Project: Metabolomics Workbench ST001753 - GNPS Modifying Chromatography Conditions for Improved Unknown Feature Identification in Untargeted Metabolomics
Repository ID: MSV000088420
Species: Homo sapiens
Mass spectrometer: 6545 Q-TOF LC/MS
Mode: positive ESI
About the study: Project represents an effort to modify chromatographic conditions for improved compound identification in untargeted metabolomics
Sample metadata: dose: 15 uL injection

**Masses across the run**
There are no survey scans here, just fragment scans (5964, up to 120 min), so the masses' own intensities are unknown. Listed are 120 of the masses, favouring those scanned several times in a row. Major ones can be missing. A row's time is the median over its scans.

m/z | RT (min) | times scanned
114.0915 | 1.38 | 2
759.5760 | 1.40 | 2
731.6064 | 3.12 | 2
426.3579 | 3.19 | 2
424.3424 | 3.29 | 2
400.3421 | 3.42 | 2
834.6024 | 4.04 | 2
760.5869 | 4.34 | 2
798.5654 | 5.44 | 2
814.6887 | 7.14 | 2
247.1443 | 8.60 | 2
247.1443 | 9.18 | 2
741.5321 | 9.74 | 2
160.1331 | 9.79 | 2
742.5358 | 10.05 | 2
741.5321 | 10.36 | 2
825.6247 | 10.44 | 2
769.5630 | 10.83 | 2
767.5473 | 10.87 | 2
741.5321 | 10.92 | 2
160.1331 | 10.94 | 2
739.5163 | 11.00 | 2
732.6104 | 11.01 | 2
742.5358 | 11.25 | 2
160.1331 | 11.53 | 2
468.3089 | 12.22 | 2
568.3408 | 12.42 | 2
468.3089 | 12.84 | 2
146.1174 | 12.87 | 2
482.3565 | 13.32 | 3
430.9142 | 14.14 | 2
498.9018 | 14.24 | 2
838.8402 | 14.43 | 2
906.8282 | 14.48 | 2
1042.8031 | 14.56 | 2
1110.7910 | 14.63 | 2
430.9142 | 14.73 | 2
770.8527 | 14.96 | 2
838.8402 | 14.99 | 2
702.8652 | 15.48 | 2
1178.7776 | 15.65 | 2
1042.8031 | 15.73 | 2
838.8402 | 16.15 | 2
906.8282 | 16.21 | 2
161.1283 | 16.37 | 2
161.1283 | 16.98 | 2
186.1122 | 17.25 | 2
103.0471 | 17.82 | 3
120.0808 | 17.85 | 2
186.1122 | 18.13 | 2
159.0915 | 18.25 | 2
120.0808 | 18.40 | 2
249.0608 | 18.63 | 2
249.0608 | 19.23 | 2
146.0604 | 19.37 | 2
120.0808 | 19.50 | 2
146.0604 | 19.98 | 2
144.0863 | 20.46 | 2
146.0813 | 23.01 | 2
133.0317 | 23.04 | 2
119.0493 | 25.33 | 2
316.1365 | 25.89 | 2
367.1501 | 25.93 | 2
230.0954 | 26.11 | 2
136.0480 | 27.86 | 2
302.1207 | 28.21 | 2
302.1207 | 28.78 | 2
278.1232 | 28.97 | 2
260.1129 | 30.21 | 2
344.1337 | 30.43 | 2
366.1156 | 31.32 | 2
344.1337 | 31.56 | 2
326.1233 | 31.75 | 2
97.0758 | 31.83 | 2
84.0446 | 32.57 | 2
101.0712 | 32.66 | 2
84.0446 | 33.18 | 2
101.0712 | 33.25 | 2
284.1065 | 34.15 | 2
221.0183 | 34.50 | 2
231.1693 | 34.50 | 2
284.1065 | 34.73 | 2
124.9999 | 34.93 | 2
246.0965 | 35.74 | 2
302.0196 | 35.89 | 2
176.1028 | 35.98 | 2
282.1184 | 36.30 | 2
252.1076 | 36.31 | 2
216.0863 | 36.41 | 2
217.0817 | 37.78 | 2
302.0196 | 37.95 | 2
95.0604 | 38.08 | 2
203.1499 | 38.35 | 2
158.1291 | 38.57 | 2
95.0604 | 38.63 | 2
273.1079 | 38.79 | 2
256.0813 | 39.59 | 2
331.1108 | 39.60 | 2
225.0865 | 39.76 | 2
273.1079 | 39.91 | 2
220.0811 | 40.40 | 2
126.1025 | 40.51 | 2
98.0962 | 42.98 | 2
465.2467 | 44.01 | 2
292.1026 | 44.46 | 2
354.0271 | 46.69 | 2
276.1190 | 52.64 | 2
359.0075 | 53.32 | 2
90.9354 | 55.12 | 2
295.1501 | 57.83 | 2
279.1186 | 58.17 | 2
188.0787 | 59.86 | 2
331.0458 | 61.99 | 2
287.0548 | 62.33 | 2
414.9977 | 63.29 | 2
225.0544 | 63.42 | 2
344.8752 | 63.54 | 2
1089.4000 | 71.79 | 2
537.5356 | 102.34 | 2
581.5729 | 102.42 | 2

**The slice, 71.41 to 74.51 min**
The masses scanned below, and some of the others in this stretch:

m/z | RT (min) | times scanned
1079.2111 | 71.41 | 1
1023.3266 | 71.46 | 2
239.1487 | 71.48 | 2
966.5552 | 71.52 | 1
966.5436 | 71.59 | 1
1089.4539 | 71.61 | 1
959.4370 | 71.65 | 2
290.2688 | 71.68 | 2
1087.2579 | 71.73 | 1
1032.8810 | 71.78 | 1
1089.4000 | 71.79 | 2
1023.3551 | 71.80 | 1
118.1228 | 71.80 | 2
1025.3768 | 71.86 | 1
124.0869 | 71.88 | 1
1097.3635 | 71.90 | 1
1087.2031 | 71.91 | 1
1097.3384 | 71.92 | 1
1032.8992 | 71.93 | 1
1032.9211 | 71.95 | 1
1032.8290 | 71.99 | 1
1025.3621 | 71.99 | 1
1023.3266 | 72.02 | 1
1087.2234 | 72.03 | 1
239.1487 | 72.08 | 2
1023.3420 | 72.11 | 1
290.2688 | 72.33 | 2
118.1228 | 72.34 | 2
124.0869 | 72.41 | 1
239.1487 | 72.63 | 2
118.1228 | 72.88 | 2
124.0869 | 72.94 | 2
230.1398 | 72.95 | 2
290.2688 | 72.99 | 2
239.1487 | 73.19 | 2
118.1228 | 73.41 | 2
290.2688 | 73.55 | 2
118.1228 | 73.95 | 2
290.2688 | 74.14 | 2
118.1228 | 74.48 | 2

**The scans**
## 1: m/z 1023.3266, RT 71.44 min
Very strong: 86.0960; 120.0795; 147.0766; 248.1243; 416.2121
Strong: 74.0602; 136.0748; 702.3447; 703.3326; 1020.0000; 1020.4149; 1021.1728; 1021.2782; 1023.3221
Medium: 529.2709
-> Small ions: 86.0960 C5H12N+, 74.0602 C3H8NO+. Possible markers: 86.0960 (leucine or isoleucine immonium).

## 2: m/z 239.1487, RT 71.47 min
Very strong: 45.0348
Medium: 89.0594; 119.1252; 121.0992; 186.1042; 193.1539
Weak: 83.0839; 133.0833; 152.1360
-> Composition C10H23O6+; not identified further. This scan alone may not settle the call.

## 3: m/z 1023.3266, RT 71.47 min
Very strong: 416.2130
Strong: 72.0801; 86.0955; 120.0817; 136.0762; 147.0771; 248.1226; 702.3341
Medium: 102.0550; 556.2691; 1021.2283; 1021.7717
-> Small ions: 136.0762 C8H10NO+, 102.0550 C4H8NO2+, 86.0955 C5H12N+, 72.0801 C4H10N+. Possible markers: 136.0762 (tyrosine immonium), 86.0955 (leucine or isoleucine immonium).

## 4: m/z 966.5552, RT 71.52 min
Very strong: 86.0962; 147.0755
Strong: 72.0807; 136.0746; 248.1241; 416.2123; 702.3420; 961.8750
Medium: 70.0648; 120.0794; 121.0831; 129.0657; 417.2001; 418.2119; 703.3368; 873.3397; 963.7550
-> Small ions: 147.0755 C5H11N2O3+, 129.0657 C5H9N2O2+, 86.0962 C5H12N+, 72.0807 C4H10N+, 70.0648 C4H8N+. Possible markers: 86.0962 (leucine or isoleucine immonium), 70.0648 (proline immonium).

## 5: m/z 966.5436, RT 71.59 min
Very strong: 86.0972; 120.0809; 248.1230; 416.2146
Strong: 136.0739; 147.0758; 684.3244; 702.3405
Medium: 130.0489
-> Small ions: 147.0758 C5H11N2O3+, 130.0489 C5H8NO3+, 120.0809 C8H10N+, 86.0972 C5H12N+. Possible markers: 120.0809 (phenylalanine immonium), 86.0972 (leucine or isoleucine immonium).

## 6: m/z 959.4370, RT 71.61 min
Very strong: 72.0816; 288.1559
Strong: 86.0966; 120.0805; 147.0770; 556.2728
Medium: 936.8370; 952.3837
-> Small ions: 120.0805 C8H10N+, 86.0966 C5H12N+. Possible markers: 120.0805 (phenylalanine immonium), 86.0966 (leucine or isoleucine immonium).

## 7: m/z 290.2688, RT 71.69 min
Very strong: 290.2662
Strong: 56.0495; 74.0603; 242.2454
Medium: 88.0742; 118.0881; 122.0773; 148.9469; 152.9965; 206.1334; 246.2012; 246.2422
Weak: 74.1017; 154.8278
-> Small ions: 74.0603 C3H8NO+, 56.0495 C3H6N+.

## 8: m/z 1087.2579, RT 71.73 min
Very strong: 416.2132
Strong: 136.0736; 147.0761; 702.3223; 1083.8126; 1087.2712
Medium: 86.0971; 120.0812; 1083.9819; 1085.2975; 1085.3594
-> Small ions: 147.0761 C5H11N2O3+, 120.0812 C8H10N+, 86.0971 C5H12N+. Possible markers: 120.0812 (phenylalanine immonium), 86.0971 (leucine or isoleucine immonium).

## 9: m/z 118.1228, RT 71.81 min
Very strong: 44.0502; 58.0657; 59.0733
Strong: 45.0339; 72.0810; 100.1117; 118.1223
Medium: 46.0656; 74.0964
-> [M+H]+ of C6H15NO, probably N,N-Diethylethanolamine, CCN(CC)CCO. (p = 0.80).
Peak assignments: 118.1223 C6H16NO+ (precursor) | 100.1117 C6H14N+ loss of H2O | 74.0964 C4H12N+ loss of C2H4O | 72.0810 C4H10N+ loss of C2H6O | 58.0657 C3H8N+ loss of C3H8O | 46.0656 C2H8N+ loss of C4H8O | 45.0339 C2H5O+ loss of C4H11N | 44.0502 C2H6N+ loss of C4H10O
Ranked candidates for C6H15NO [M+H]+: N,N-Diethylethanolamine, CCN(CC)CCO 80% | not listed 20%

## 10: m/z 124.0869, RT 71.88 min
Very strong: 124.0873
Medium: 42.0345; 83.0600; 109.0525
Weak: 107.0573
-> Composition C6H10N3+; not identified further. (p = 1.00). Class: Organonitrogen compounds.
Peak assignments: 124.0873 C6H10N3+ (precursor) | 83.0600 C4H7N2+ loss of C2H3N | 42.0345 C2H4N+ loss of C4H6N2

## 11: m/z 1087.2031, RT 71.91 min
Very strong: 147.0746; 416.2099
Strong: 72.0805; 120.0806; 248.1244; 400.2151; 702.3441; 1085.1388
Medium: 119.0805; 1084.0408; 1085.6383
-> Small ions: 120.0806 C8H10N+, 119.0805 C4H11N2O2+, 72.0805 C4H10N+. Possible markers: 120.0806 (phenylalanine immonium).

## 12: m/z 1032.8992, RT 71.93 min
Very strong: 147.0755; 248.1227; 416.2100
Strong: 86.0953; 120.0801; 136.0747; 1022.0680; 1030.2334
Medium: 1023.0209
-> Small ions: 147.0755 C5H11N2O3+, 120.0801 C8H10N+. Possible markers: 120.0801 (phenylalanine immonium).

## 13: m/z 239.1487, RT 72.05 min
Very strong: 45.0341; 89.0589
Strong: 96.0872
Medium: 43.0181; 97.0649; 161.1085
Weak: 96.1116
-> Tentatively pentaethylene glycol, OCCOCCOCCOCCOCCO (C10H22O6, [M+H]+). (p = 0.50).
Peak assignments: 97.0649 C6H9O+ | 89.0589 C4H9O2+ | 45.0341 C2H5O+ | 43.0181 C2H3O+
Ranked candidates for C10H22O6 [M+H]+: pentaethylene glycol, OCCOCCOCCOCCOCCO 50% | not listed 50%

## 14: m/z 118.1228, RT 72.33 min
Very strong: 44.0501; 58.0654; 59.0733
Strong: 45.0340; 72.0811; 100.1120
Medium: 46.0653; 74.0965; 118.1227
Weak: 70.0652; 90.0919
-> [M+H]+ of C6H15NO, probably N,N-Diethylethanolamine, CCN(CC)CCO. (p = 0.80). Class: Organonitrogen compounds.
Peak assignments: 118.1227 C6H16NO+ (precursor) | 100.1120 C6H14N+ loss of H2O | 74.0965 C4H12N+ loss of C2H4O | 72.0811 C4H10N+ loss of C2H6O | 58.0654 C3H8N+ loss of C3H8O | 46.0653 C2H8N+ loss of C4H8O | 45.0340 C2H5O+ loss of C4H11N | 44.0501 C2H6N+ loss of C4H10O
Ranked candidates for C6H15NO [M+H]+: N,N-Diethylethanolamine, CCN(CC)CCO 80% | not listed 20%

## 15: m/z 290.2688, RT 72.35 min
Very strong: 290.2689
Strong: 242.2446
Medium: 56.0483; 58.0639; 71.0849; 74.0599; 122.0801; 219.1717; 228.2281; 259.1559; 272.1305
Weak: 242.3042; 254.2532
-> Best ion formula, uncertain: C16H36NO3+.

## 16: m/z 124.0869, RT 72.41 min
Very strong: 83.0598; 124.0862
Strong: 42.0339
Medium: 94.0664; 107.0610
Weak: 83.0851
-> Composition C6H10N3+; not identified further. (p = 1.00).
Peak assignments: 124.0862 C6H10N3+ (precursor) | 107.0610 C6H7N2+ loss of NH3 | 83.0598 C4H7N2+ loss of C2H3N | 42.0339 C2H4N+ loss of C4H6N2

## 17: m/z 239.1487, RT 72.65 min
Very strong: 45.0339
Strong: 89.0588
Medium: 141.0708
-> Tentatively pentaethylene glycol, OCCOCCOCCOCCOCCO (C10H22O6, [M+H]+). (p = 0.69). Class: Organooxygen compounds. This scan alone may not settle the call.
Peak assignments: 89.0588 C4H9O2+ | 45.0339 C2H5O+
Ranked candidates for C10H22O6 [M+H]+: pentaethylene glycol, OCCOCCOCCOCCOCCO 69% | not listed 31%

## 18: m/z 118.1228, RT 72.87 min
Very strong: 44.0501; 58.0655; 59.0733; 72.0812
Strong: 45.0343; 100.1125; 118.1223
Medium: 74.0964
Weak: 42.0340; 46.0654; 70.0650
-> [M+H]+ of C6H15NO, probably N,N-Diethylethanolamine, CCN(CC)CCO. (p = 0.80).
Peak assignments: 118.1223 C6H16NO+ (precursor) | 100.1125 C6H14N+ loss of H2O | 74.0964 C4H12N+ loss of C2H4O | 72.0812 C4H10N+ loss of C2H6O | 58.0655 C3H8N+ loss of C3H8O | 45.0343 C2H5O+ loss of C4H11N | 44.0501 C2H6N+ loss of C4H10O | 42.0340 C2H4N+
Ranked candidates for C6H15NO [M+H]+: N,N-Diethylethanolamine, CCN(CC)CCO 80% | not listed 20%

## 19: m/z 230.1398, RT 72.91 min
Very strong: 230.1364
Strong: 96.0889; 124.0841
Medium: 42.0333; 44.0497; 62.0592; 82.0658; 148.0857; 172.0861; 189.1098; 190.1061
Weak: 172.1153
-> Small ions: 172.0861 C10H10N3+, 82.0658 C5H8N+, 62.0592 C2H8NO+, 44.0497 C2H6N+, 42.0333 C2H4N+.

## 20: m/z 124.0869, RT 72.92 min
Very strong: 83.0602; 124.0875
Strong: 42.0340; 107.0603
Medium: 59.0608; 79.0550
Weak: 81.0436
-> Composition C6H10N3+; not identified further. (p = 1.00).
Peak assignments: 124.0875 C6H10N3+ (precursor) | 107.0603 C6H7N2+ loss of NH3 | 83.0602 C4H7N2+ loss of C2H3N | 59.0608 C2H7N2+ loss of C4H3N | 42.0340 C2H4N+ loss of C4H6N2

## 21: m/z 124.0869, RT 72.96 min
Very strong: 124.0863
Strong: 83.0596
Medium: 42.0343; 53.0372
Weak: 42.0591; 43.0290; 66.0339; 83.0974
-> Composition C6H10N3+; not identified further. (p = 1.00).
Peak assignments: 124.0863 C6H10N3+ (precursor) | 83.0596 C4H7N2+ loss of C2H3N | 66.0339 C4H4N+ loss of C2H6N2 | 42.0343 C2H4N+ loss of C4H6N2

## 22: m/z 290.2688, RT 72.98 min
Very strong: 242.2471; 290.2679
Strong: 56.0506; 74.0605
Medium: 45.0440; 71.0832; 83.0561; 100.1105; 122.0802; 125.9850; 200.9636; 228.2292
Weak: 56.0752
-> Composition C16H36NO3+; not identified further. This scan alone may not settle the call. (p = 0.96).
Peak assignments: 290.2679 C16H36NO3+ (precursor) | 242.2471 C15H32NO+ loss of CH4O2 | 122.0802 C4H12NO3+ | 74.0605 C3H8NO+
Ranked candidates for C16H35NO3 [M+H]+: N,N-bis(2-hydroxyethyl)dodecan-1-amine oxide, CCCCCCCCCCCC[N+]([O-])(CCO)CCO 49% | not listed 51%

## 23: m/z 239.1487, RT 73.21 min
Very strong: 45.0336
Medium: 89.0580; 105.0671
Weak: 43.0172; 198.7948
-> Tentatively pentaethylene glycol, OCCOCCOCCOCCOCCO (C10H22O6, [M+H]+). (p = 0.51).
Peak assignments: 45.0336 C2H5O+
Ranked candidates for C10H22O6 [M+H]+: pentaethylene glycol, OCCOCCOCCOCCOCCO 51% | not listed 49%

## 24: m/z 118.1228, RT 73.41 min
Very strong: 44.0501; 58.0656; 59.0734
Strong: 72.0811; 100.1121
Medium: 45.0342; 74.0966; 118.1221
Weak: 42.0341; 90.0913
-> [M+H]+ of C6H15NO, probably N,N-Diethylethanolamine, CCN(CC)CCO. (p = 0.80).
Peak assignments: 118.1221 C6H16NO+ (precursor) | 100.1121 C6H14N+ loss of H2O | 74.0966 C4H12N+ loss of C2H4O | 72.0811 C4H10N+ loss of C2H6O | 58.0656 C3H8N+ loss of C3H8O | 45.0342 C2H5O+ loss of C4H11N | 44.0501 C2H6N+ loss of C4H10O
Ranked candidates for C6H15NO [M+H]+: N,N-Diethylethanolamine, CCN(CC)CCO 80% | not listed 20%

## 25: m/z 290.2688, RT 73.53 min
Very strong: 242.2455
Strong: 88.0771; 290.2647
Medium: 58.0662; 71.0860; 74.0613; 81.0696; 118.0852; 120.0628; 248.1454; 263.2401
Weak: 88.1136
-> Small ions: 118.0852 C5H12NO2+, 81.0696 C6H9+, 71.0860 C5H11+.

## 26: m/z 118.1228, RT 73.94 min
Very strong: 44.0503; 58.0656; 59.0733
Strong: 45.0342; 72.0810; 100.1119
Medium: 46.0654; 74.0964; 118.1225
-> [M+H]+ of C6H15NO, probably N,N-Diethylethanolamine, CCN(CC)CCO. (p = 0.80).
Peak assignments: 118.1225 C6H16NO+ (precursor) | 100.1119 C6H14N+ loss of H2O | 74.0964 C4H12N+ loss of C2H4O | 72.0810 C4H10N+ loss of C2H6O | 58.0656 C3H8N+ loss of C3H8O | 46.0654 C2H8N+ loss of C4H8O | 45.0342 C2H5O+ loss of C4H11N | 44.0503 C2H6N+ loss of C4H10O
Ranked candidates for C6H15NO [M+H]+: N,N-Diethylethanolamine, CCN(CC)CCO 80% | not listed 20%

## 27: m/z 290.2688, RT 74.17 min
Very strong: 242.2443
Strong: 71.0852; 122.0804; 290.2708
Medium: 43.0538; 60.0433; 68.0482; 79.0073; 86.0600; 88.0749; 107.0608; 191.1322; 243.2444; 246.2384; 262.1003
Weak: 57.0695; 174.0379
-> Small ions: 122.0804 C4H12NO3+, 88.0749 C4H10NO+, 86.0600 C4H8NO+, 71.0852 C5H11+, 43.0538 C3H7+.

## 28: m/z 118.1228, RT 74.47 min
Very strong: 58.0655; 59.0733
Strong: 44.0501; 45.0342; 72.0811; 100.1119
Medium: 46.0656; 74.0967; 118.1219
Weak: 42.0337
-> [M+H]+ of C6H15NO, probably N,N-Diethylethanolamine, CCN(CC)CCO. (p = 0.80).
Peak assignments: 118.1219 C6H16NO+ (precursor) | 100.1119 C6H14N+ loss of H2O | 74.0967 C4H12N+ loss of C2H4O | 72.0811 C4H10N+ loss of C2H6O | 58.0655 C3H8N+ loss of C3H8O | 46.0656 C2H8N+ loss of C4H8O | 45.0342 C2H5O+ loss of C4H11N | 44.0501 C2H6N+ loss of C4H10O
Ranked candidates for C6H15NO [M+H]+: N,N-Diethylethanolamine, CCN(CC)CCO 80% | not listed 20%

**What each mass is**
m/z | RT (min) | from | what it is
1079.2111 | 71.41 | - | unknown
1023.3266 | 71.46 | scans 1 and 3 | unknown
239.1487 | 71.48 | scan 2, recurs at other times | probably C10H23O6+ (perhaps background, or a peak's tail)
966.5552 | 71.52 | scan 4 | unknown
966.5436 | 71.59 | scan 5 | unknown
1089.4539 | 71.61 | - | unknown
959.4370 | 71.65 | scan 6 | unknown
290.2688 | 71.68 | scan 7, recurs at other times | unknown (perhaps background, or a peak's tail)
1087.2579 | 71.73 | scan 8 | unknown
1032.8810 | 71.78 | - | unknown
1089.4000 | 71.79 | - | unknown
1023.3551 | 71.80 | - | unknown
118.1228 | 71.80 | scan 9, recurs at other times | likely N,N-Diethylethanolamine, C6H15NO [M+H]+, usually a lab contaminant (perhaps background, or a peak's tail)
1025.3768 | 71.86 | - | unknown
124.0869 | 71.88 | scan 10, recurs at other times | C6H10N3+ (perhaps background, or a peak's tail)
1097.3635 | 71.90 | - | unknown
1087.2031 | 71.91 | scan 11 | unknown
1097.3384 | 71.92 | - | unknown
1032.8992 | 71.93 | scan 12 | unknown
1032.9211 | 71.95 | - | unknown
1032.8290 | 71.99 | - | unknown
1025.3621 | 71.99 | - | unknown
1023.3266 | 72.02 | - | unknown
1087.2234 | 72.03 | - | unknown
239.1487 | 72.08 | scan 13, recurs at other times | tentatively pentaethylene glycol, C10H22O6 [M+H]+, usually a lab contaminant (perhaps background, or a peak's tail)
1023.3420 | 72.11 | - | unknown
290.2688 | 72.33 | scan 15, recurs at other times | tentatively C16H36NO3+ (perhaps background, or a peak's tail)
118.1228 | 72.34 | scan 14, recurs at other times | likely N,N-Diethylethanolamine, C6H15NO [M+H]+, usually a lab contaminant (perhaps background, or a peak's tail)
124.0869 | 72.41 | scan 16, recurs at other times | C6H10N3+ (perhaps background, or a peak's tail)
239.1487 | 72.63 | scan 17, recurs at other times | tentatively pentaethylene glycol, C10H22O6 [M+H]+, usually a lab contaminant (perhaps background, or a peak's tail)
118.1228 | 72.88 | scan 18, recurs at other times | likely N,N-Diethylethanolamine, C6H15NO [M+H]+, usually a lab contaminant (perhaps background, or a peak's tail)
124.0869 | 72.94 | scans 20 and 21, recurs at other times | C6H10N3+ (perhaps background, or a peak's tail)
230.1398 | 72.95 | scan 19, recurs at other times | unknown (perhaps background, or a peak's tail)
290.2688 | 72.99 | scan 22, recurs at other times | probably C16H36NO3+ (perhaps background, or a peak's tail)
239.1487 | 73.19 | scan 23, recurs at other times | tentatively pentaethylene glycol, C10H22O6 [M+H]+, usually a lab contaminant (perhaps background, or a peak's tail)
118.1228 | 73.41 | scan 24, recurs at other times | likely N,N-Diethylethanolamine, C6H15NO [M+H]+, usually a lab contaminant (perhaps background, or a peak's tail)
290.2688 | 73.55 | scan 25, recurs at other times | unknown (perhaps background, or a peak's tail)
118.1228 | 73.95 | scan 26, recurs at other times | likely N,N-Diethylethanolamine, C6H15NO [M+H]+, usually a lab contaminant (perhaps background, or a peak's tail)
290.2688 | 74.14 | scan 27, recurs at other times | unknown (perhaps background, or a peak's tail)
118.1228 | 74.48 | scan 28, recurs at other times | likely N,N-Diethylethanolamine, C6H15NO [M+H]+, usually a lab contaminant (perhaps background, or a peak's tail)